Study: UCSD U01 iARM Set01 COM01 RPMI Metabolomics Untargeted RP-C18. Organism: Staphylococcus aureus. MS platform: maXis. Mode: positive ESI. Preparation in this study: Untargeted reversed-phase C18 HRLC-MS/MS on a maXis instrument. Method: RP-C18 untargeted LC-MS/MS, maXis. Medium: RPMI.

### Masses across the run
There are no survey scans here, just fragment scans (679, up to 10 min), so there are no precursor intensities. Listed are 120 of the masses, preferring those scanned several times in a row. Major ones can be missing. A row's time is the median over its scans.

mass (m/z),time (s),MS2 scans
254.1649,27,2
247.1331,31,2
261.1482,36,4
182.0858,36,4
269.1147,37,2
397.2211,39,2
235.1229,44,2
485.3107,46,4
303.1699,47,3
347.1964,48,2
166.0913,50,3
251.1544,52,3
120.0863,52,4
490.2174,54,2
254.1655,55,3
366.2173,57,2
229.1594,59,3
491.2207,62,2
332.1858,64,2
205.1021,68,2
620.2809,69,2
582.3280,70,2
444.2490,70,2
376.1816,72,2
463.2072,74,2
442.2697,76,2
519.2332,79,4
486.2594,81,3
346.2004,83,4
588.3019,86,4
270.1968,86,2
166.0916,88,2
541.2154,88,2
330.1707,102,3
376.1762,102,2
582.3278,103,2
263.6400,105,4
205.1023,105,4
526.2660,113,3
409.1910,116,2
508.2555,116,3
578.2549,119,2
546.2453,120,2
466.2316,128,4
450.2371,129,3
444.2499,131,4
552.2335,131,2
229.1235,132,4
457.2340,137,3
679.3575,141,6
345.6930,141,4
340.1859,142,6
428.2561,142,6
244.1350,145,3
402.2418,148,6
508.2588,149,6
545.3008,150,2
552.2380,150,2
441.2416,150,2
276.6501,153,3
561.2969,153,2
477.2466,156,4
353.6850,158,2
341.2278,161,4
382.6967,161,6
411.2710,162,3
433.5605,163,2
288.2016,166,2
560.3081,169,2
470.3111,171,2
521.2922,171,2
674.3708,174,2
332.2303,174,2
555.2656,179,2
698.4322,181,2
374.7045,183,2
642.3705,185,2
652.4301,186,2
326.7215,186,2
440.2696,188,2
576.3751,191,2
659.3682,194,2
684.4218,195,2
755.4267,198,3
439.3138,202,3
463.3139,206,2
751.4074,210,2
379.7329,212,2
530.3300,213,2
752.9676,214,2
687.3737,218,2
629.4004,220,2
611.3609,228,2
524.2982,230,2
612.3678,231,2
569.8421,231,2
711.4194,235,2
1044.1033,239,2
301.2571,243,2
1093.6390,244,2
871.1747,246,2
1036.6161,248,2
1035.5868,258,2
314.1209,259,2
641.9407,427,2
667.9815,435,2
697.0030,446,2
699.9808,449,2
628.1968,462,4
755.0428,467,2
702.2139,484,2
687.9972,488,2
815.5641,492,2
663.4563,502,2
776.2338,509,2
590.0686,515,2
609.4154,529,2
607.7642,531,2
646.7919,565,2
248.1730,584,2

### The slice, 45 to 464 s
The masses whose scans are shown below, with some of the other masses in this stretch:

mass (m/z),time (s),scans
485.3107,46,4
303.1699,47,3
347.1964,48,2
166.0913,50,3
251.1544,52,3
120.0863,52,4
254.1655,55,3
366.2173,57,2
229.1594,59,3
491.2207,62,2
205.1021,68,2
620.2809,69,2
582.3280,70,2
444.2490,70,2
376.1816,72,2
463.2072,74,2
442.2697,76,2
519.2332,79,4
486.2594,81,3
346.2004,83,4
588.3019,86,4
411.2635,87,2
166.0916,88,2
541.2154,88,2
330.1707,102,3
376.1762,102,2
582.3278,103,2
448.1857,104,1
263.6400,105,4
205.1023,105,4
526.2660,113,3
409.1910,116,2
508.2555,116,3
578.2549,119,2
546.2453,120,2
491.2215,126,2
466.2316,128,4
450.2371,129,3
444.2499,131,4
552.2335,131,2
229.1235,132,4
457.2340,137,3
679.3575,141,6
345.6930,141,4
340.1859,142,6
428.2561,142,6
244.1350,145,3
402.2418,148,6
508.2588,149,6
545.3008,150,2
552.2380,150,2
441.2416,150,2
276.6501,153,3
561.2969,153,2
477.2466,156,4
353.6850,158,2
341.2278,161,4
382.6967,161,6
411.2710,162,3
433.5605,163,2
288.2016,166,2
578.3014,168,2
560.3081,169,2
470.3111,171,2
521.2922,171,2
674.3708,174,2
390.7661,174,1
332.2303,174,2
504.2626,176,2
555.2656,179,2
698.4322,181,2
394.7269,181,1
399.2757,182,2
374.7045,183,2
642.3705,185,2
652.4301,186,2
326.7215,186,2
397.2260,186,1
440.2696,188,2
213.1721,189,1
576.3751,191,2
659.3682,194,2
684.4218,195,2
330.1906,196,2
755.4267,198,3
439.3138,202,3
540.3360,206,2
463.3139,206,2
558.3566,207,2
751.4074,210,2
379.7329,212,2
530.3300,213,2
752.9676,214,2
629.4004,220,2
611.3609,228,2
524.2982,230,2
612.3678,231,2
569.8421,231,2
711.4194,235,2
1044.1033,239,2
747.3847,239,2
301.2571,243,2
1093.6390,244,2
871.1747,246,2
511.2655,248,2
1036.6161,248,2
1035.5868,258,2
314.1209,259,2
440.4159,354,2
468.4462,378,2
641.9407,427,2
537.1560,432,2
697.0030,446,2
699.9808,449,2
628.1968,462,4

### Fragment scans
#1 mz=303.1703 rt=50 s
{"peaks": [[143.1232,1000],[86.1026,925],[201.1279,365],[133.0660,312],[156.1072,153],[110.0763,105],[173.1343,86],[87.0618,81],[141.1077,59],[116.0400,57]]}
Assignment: Tentative composition C12H23N4O5+. The call may need more than this one scan. Much of the strong signal is not assigned to this ion.

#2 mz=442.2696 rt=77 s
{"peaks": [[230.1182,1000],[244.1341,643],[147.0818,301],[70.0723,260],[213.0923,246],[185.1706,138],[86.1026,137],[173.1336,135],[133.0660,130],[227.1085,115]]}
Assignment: Likely formula C20H35N5O6 ([M+H]+, ion C20H36N5O6+). A better scan would help confirm this. Confidence 0.89.
Peak assignments: 230.1182: C14H16NO2+; 227.1085: C15H15O2+; 213.0923: C14H13O2+; 173.1336: C13H17+; 147.0818: C10H11O+; 133.0660: C9H9O+
Ranked candidates for C20H35N5O6 [M+H]+: CCC(C)C(N)C(=O)NC(C(=O)N1CCCC1C(=O)NC(CC(N)=O)C(=O)O)C(C)C (in silico) 7%; CC(C)CC(N)C(=O)NC(C(=O)N1CCCC1C(=O)NC(CC(N)=O)C(=O)O)C(C)C (in silico) 3%; none of these 90%

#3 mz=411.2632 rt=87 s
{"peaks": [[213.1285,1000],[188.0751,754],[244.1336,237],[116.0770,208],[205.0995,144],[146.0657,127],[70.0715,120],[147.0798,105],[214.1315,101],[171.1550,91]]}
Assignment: Tentative composition C25H35N2O3+. Confidence 0.61.
Peak assignments: 244.1336: C15H18NO2+; 213.1285: C15H17O+; 147.0798: C10H11O+

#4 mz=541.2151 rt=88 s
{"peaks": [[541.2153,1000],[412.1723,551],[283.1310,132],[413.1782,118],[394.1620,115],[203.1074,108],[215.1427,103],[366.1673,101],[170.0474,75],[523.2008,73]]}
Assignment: Tentative composition C21H34N4NaO11+. Confidence 0.69.
Peak assignments: 541.2153: precursor; 523.2008: C21H32N4NaO10+ loss of H2O; 203.1074: C13H15O2+

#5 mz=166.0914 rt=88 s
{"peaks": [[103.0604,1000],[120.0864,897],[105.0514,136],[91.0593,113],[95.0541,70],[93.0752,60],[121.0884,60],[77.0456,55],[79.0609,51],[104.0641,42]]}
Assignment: Precursor loses CH2O2 to 120.0864, C2H5NO2 to 91.0593.

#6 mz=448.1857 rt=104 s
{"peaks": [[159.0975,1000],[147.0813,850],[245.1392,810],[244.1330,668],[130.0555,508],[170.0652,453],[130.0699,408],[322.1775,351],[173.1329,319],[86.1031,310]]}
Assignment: Tentative composition C20H26N5O7+. Confidence 0.71.
Peak assignments: 322.1775: C16H24N3O4+; 244.1330: C15H18NO2+; 173.1329: C13H17+; 170.0652: C4H12NO6+; 147.0813: C10H11O+

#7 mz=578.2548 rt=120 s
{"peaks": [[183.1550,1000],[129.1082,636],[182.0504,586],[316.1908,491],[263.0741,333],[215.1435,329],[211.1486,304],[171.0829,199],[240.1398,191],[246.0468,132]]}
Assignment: Tentative composition C23H40N5O10S+. The call may need more than this one scan. Confidence 0.61.
Peak assignments: 316.1908: C19H26NO3+; 215.1435: C15H19O+; 211.1486: C16H19+

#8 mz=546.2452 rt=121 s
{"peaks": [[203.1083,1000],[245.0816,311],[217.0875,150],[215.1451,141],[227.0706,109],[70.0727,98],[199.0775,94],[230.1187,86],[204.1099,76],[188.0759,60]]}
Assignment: Likely formula C22H35N5O11 ([M+H]+, ion C22H36N5O11+). Confidence 0.88.
Peak assignments: 230.1187: C14H16NO2+; 227.0706: C14H11O3+; 217.0875: C13H13O3+; 215.1451: C15H19O+; 203.1083: C13H15O2+; 199.0775: C13H11O2+
Ranked candidates for C22H35N5O11 [M+H]+: CC(C)C(NC(=O)C(CCC(=O)O)NC(=O)C(N)CC(=O)O)C(=O)N1CCCC1C(=O)NC(CO)C(=O)O (in silico) 13%; CC(C)C(NC(=O)C(CC(=O)O)NC(=O)C(N)CCC(=O)O)C(=O)N1CCCC1C(=O)NC(CO)C(=O)O (in silico) 4%; none of these 83%

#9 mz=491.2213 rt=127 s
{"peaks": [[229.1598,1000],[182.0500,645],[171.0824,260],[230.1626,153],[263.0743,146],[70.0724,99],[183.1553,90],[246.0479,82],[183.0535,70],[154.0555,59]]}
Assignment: Likely formula C20H34N4O8S ([M+H]+, ion C20H35N4O8S+). A better scan would help confirm this. Confidence 0.85.
Peak assignments: 229.1598: C16H21O+; 182.0500: C5H12NO4S+

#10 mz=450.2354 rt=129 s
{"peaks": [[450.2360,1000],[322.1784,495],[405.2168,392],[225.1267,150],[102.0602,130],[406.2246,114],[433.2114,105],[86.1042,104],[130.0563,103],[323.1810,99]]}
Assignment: Ion formula C19H33N5NaO6+; adduct and structure open. A better scan would help confirm this.

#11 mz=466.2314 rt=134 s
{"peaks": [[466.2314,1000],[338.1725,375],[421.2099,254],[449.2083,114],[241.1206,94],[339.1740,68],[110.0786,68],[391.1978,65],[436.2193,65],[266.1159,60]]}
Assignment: Likely formula C19H33N5O7 ([M+Na]+, ion C19H33N5NaO7+). A better scan would help confirm this. Confidence 0.70.
Peak assignments: 466.2314: precursor; 436.2193: C18H31N5NaO6+ loss of CH2O; 421.2099: C18H30N4NaO6+ loss of CH3NO

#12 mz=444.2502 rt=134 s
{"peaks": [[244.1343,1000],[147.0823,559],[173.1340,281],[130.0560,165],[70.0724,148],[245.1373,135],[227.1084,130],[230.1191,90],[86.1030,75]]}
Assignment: Appears at about the same time as scan 11, and together they fit one molecule, C19H33N5O7, as [M+Na]+ there and [M+H]+ here. That would make the ion C19H34N5O7+.
Peak assignments: 244.1343: C15H18NO2+; 230.1191: C14H16NO2+; 227.1084: C15H15O2+; 173.1340: C13H17+; 147.0823: C10H11O+
Ranked candidates for C19H33N5O7 [M+H]+: CCC(C)C(NC(=O)C(N)CO)C(=O)N1CCCC1C(=O)NC(CCC(N)=O)C(=O)O (in silico) 10%; CC(C)CC(NC(=O)C(N)CO)C(=O)N1CCCC1C(=O)NC(CCC(N)=O)C(=O)O (in silico) 5%; none of these 85%

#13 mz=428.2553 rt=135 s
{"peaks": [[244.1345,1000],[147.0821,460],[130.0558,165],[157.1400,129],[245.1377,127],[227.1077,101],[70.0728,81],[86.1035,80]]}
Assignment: Tentative composition C19H34N5O6+. Much of the strong signal is not assigned to this ion.

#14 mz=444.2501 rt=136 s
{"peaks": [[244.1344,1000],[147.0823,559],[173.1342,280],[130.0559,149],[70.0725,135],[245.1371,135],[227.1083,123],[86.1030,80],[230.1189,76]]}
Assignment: Comes out with scan 11, and together they fit one molecule, C19H33N5O7, as [M+Na]+ there and [M+H]+ here. The ion is then C19H34N5O7+.
Peak assignments: 244.1344: C15H18NO2+; 230.1189: C14H16NO2+; 227.1083: C15H15O2+; 173.1342: C13H17+; 147.0823: C10H11O+
Ranked candidates for C19H33N5O7 [M+H]+: CCC(C)C(NC(=O)C(N)CO)C(=O)N1CCCC1C(=O)NC(CCC(N)=O)C(=O)O (in silico) 9%; CC(C)CC(NC(=O)C(N)CO)C(=O)N1CCCC1C(=O)NC(CCC(N)=O)C(=O)O (in silico) 5%; none of these 86%

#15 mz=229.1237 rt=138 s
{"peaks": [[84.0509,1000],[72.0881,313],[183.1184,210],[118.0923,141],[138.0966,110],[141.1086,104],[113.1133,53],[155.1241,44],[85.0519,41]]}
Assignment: Tentative composition C12H21O2S+. The call may need more than this one scan. Much of the strong signal is not assigned to this ion.

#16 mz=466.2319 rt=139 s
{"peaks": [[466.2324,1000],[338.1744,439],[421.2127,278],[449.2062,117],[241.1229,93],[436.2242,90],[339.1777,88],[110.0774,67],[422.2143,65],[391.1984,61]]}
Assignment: Tentative composition C19H33N5NaO7+. A better scan would help confirm this.

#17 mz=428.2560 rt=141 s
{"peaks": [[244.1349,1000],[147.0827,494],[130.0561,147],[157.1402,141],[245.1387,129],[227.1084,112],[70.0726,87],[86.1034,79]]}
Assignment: Tentative composition C19H34N5O6+. Much of the strong signal is not assigned to this ion.

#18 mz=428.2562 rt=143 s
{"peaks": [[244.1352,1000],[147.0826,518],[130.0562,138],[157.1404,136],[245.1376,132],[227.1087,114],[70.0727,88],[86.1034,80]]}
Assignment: Tentative composition C19H34N5O6+. Much of the strong signal is not assigned to this ion.

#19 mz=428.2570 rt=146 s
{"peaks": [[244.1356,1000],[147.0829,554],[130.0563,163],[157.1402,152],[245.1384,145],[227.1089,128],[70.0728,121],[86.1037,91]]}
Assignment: Tentative composition C19H34N5O6+.

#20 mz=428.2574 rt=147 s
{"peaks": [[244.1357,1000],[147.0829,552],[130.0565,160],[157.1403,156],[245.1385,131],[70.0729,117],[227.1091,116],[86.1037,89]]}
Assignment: Tentative composition C19H34N5O6+.

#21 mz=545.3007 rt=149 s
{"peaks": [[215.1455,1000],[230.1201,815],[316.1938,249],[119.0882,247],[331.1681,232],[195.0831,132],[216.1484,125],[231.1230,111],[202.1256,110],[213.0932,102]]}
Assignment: Likely formula C23H40N6O9 ([M+H]+, ion C23H41N6O9+). A better scan would help confirm this. Confidence 0.82.
Peak assignments: 331.1681: C11H27N2O9+; 230.1201: C14H16NO2+; 215.1455: C15H19O+
Ranked candidates for C23H40N6O9 [M+H]+: CC(C)C(NC(=O)C1CCCN1C(=O)C(NC(=O)C(CCC(N)=O)NC(=O)C(N)C(C)O)C(C)O)C(=O)O (in silico) 18%; none of these 82%

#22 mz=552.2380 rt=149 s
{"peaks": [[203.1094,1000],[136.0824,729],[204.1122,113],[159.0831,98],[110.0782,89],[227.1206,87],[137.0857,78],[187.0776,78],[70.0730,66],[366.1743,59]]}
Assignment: Tentative composition C24H34N5O10+. A better scan would help confirm this. Much of the strong signal is not assigned to this ion.

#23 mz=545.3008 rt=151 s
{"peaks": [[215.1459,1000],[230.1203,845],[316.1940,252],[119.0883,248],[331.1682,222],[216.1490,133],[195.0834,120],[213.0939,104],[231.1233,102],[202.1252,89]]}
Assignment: Likely formula C23H40N6O9 ([M+H]+, ion C23H41N6O9+). A better scan would help confirm this. Confidence 0.84.
Peak assignments: 331.1682: C11H27N2O9+; 230.1203: C14H16NO2+
Ranked candidates for C23H40N6O9 [M+H]+: CC(C)C(NC(=O)C1CCCN1C(=O)C(NC(=O)C(CCC(N)=O)NC(=O)C(N)C(C)O)C(C)O)C(=O)O (in silico) 18%; none of these 82%

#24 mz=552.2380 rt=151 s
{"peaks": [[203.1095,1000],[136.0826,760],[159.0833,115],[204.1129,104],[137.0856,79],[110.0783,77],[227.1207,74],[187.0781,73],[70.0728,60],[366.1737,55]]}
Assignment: Tentative composition C24H34N5O10+. A better scan would help confirm this. Much of the strong signal is not assigned to this ion.

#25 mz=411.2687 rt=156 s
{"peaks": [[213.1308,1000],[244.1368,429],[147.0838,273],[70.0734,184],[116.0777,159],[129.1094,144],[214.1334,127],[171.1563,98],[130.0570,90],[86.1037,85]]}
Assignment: Candidate ion formulas, none certain: C22H39N2O3S+ 0.08.

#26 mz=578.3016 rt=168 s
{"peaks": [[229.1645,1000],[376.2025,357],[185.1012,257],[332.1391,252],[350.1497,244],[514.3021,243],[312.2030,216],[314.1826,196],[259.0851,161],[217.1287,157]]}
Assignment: Tentative composition C24H44N5O11+. This ion alone may not settle the call. Confidence 0.66.
Peak assignments: 376.2025: C11H30N5O9+; 350.1497: C8H24N5O10+; 332.1391: C8H22N5O9+; 229.1645: C10H21N4O2+; 217.1287: C8H17N4O3+

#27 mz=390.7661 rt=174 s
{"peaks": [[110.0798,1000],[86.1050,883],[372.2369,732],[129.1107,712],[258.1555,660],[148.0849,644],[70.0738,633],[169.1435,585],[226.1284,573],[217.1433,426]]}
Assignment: Unknown.

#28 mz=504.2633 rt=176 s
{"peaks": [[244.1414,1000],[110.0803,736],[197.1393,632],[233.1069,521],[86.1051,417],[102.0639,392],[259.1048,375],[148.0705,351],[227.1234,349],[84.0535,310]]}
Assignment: Unknown.

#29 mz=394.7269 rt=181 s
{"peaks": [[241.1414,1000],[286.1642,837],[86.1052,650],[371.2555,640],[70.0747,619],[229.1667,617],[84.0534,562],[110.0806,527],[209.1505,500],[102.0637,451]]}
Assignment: Unassigned.

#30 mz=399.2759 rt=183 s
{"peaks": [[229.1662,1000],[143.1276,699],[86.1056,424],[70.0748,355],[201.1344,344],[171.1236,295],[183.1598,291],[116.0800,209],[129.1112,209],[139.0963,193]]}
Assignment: By mass alone: 143.1276 C6H15N4+.

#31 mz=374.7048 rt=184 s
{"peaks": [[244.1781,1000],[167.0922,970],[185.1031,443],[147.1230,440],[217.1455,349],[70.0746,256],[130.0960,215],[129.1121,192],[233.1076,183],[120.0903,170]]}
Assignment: By mass alone: 130.0960 C5H12N3O+, 129.1121 C5H13N4+.

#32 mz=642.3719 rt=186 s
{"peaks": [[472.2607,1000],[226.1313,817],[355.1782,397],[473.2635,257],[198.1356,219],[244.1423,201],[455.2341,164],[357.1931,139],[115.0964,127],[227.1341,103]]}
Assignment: By mass alone: 115.0964 C4H11N4+.

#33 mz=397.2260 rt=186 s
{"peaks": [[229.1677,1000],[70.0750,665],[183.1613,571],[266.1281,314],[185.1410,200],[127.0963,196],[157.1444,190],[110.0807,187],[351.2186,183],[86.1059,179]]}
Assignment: Precursor loses CH2O2 to 351.2186.

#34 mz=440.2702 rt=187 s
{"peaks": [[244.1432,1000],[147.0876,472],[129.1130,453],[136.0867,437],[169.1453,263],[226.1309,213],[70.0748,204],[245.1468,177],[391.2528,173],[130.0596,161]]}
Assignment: Unknown.

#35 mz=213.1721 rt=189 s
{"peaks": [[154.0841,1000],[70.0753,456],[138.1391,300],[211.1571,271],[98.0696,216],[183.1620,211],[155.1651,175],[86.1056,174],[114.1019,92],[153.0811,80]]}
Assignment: Precursor loses CH2O to 183.1620, C2H5NO2 to 138.1391.

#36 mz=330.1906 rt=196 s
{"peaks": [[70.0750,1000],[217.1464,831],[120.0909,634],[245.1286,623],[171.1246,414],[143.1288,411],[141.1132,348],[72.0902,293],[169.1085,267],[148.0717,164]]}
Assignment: Unknown.

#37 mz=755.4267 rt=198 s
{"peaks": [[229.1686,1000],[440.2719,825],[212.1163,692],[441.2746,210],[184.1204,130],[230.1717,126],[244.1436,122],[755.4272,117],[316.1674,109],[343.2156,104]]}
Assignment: No annotation.

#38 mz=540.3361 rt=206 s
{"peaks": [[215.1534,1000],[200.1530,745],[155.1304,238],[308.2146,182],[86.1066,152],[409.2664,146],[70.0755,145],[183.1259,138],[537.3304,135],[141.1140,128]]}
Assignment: Unknown.

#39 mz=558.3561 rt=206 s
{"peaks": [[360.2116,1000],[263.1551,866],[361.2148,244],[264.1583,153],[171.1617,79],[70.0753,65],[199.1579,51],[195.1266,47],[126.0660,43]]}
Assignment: Candidate ion formulas, none certain: C27H54NNaO7P+ 0.15.

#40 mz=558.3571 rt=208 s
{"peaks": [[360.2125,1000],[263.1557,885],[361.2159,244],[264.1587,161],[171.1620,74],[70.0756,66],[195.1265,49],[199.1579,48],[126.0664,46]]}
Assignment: Candidate ion formulas, none certain: C29H53NO7P+ 0.27.

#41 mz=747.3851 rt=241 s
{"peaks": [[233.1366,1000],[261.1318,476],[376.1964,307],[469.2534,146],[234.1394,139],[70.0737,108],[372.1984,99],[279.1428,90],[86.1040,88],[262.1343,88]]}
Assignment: Unassigned.

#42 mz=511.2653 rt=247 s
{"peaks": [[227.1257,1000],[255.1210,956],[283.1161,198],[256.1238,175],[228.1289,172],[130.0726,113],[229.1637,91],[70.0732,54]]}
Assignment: Unassigned.

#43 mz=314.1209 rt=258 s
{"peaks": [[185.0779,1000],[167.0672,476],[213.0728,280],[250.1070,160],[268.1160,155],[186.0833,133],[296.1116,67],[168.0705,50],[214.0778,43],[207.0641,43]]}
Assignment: Precursor loses CH2O2 to 268.1160, C5H7NO3 to 185.0779.

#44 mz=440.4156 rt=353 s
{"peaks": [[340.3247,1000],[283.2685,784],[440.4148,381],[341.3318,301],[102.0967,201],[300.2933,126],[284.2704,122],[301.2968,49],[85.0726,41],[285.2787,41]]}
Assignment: Likely formula C27H53NO3 ([M+H]+, ion C27H54NO3+). Confidence 0.88.
Peak assignments: 440.4148: precursor; 340.3247: C21H42NO2+; 300.2933: C18H38NO2+; 285.2787: C18H37O2+
Ranked candidates for C27H53NO3 [M+H]+: CCCCCCCCCCCCCCCC(=O)OCCN1C(C)(C)CC(O)CC1(C)C (in silico) 22%; none of these 78%

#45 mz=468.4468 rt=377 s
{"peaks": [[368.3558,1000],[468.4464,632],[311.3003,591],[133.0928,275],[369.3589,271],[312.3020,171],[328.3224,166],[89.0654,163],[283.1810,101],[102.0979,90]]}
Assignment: Tentatively CCCCCCCCCCCCCCCCCC(=O)OCCN1C(C)(C)CC(O)CC1(C)C or a related isomer (C29H57NO3, [M+H]+).

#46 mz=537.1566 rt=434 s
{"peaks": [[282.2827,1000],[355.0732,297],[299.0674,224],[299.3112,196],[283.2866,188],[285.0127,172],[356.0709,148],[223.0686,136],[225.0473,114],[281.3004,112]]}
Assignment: Reads as siloxane background ion. A better scan would help confirm this. Confidence 0.84.

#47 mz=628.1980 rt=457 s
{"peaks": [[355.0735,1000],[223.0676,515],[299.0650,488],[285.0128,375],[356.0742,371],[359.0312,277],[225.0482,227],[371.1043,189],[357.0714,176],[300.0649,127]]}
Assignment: Reads as siloxane background ion. Confidence 0.95.

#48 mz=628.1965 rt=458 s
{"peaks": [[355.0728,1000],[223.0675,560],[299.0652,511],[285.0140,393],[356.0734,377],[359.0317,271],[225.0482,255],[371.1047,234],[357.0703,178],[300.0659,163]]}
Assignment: Reads as siloxane background ion. Confidence 0.95.

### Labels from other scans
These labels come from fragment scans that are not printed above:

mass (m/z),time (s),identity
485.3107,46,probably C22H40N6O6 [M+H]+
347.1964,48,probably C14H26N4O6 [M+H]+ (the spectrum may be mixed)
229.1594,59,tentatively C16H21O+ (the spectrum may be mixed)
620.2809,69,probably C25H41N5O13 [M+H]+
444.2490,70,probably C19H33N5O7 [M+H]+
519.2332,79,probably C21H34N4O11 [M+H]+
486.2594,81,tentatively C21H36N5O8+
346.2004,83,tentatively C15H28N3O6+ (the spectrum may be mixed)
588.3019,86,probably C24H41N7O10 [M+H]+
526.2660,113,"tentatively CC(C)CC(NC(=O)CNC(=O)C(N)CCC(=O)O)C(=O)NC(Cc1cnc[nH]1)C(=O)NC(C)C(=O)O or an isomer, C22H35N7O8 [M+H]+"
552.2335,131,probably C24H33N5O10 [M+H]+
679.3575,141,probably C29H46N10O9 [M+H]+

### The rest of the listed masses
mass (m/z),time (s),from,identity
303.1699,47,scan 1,tentatively C12H23N4O5+ (the spectrum may be mixed)
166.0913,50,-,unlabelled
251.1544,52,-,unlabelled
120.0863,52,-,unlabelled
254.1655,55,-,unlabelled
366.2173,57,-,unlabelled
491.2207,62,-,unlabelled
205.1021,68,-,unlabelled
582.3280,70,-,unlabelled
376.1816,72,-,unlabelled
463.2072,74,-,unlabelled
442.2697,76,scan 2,probably C20H35N5O6 [M+H]+
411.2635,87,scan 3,tentatively C25H35N2O3+
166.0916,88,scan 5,unlabelled
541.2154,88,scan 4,tentatively C21H34N4NaO11+
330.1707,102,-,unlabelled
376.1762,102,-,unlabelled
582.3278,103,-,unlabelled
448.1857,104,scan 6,tentatively C20H26N5O7+
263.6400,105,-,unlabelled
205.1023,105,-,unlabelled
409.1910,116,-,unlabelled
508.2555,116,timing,probably [M+H-H2O]+ of the molecule that gives 526.2660 (C22H35N7O8)
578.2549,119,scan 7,tentatively C23H40N5O10S+
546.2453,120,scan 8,probably C22H35N5O11 [M+H]+
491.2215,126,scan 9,probably C20H34N4O8S [M+H]+
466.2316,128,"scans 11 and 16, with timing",probably [M+Na]+ of the molecule that gives 444.2499 (C19H33N5O7)
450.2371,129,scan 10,probably C19H33N5NaO6+
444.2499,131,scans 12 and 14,probably C19H33N5O7 [M+H]+
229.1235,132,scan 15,tentatively C12H21O2S+ (the spectrum may be mixed)
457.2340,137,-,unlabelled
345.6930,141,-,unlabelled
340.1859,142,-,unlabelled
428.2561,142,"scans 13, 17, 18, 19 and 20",tentatively C19H34N5O6+ (the spectrum may be mixed)
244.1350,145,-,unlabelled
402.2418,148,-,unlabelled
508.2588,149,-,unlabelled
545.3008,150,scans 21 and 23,probably C23H40N6O9 [M+H]+
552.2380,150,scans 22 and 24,tentatively C24H34N5O10+ (the spectrum may be mixed)
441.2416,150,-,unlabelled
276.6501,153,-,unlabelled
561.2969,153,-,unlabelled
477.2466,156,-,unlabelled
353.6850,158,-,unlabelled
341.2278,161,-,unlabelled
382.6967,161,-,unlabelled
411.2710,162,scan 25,unlabelled
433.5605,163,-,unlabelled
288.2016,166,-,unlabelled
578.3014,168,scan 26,tentatively C24H44N5O11+
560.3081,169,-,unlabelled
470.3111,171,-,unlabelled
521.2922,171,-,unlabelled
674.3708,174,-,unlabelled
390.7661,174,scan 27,unlabelled
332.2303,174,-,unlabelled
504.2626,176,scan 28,unlabelled
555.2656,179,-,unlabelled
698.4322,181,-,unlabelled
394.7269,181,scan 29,unlabelled
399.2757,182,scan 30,unlabelled
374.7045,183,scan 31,unlabelled
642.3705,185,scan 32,unlabelled
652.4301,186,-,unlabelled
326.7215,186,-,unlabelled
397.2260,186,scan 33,unlabelled
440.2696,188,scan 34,unlabelled
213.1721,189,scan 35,unlabelled
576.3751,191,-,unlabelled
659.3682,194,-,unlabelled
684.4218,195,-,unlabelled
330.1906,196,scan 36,unlabelled
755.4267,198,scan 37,unlabelled
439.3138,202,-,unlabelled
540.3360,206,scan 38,unlabelled
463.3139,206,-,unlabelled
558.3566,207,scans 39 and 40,unlabelled
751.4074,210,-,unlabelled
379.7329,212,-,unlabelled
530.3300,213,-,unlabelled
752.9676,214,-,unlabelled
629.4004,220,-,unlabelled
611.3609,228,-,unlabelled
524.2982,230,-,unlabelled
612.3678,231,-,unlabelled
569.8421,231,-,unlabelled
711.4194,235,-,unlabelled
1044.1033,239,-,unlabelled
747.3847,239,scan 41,unlabelled
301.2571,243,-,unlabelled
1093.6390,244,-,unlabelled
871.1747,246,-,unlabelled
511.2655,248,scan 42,unlabelled
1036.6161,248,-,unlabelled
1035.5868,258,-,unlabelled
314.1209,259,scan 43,unlabelled
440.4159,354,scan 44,probably C27H53NO3 [M+H]+
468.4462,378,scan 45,"tentatively CCCCCCCCCCCCCCCCCC(=O)OCCN1C(C)(C)CC(O)CC1(C)C or an isomer, C29H57NO3 [M+H]+, usually a lab contaminant"
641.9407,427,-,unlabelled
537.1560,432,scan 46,probably a siloxane background ion
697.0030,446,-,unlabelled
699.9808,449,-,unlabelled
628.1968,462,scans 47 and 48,probably a siloxane background ion

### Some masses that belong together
- At 113 s, 2 masses probably come from one molecule, tentatively CC(C)CC(NC(=O)CNC(=O)C(N)CCC(=O)O)C(=O)NC(Cc1cnc[nH]1)C(=O)NC(C)C(=O)O or an isomer (C22H35N7O8): 526.2660 [M+H]+ and 508.2555 [M+H-H2O]+.
- At 131 s, 2 masses probably come from one molecule, C19H33N5O7: 444.2499 [M+H]+ and 466.2316 [M+Na]+.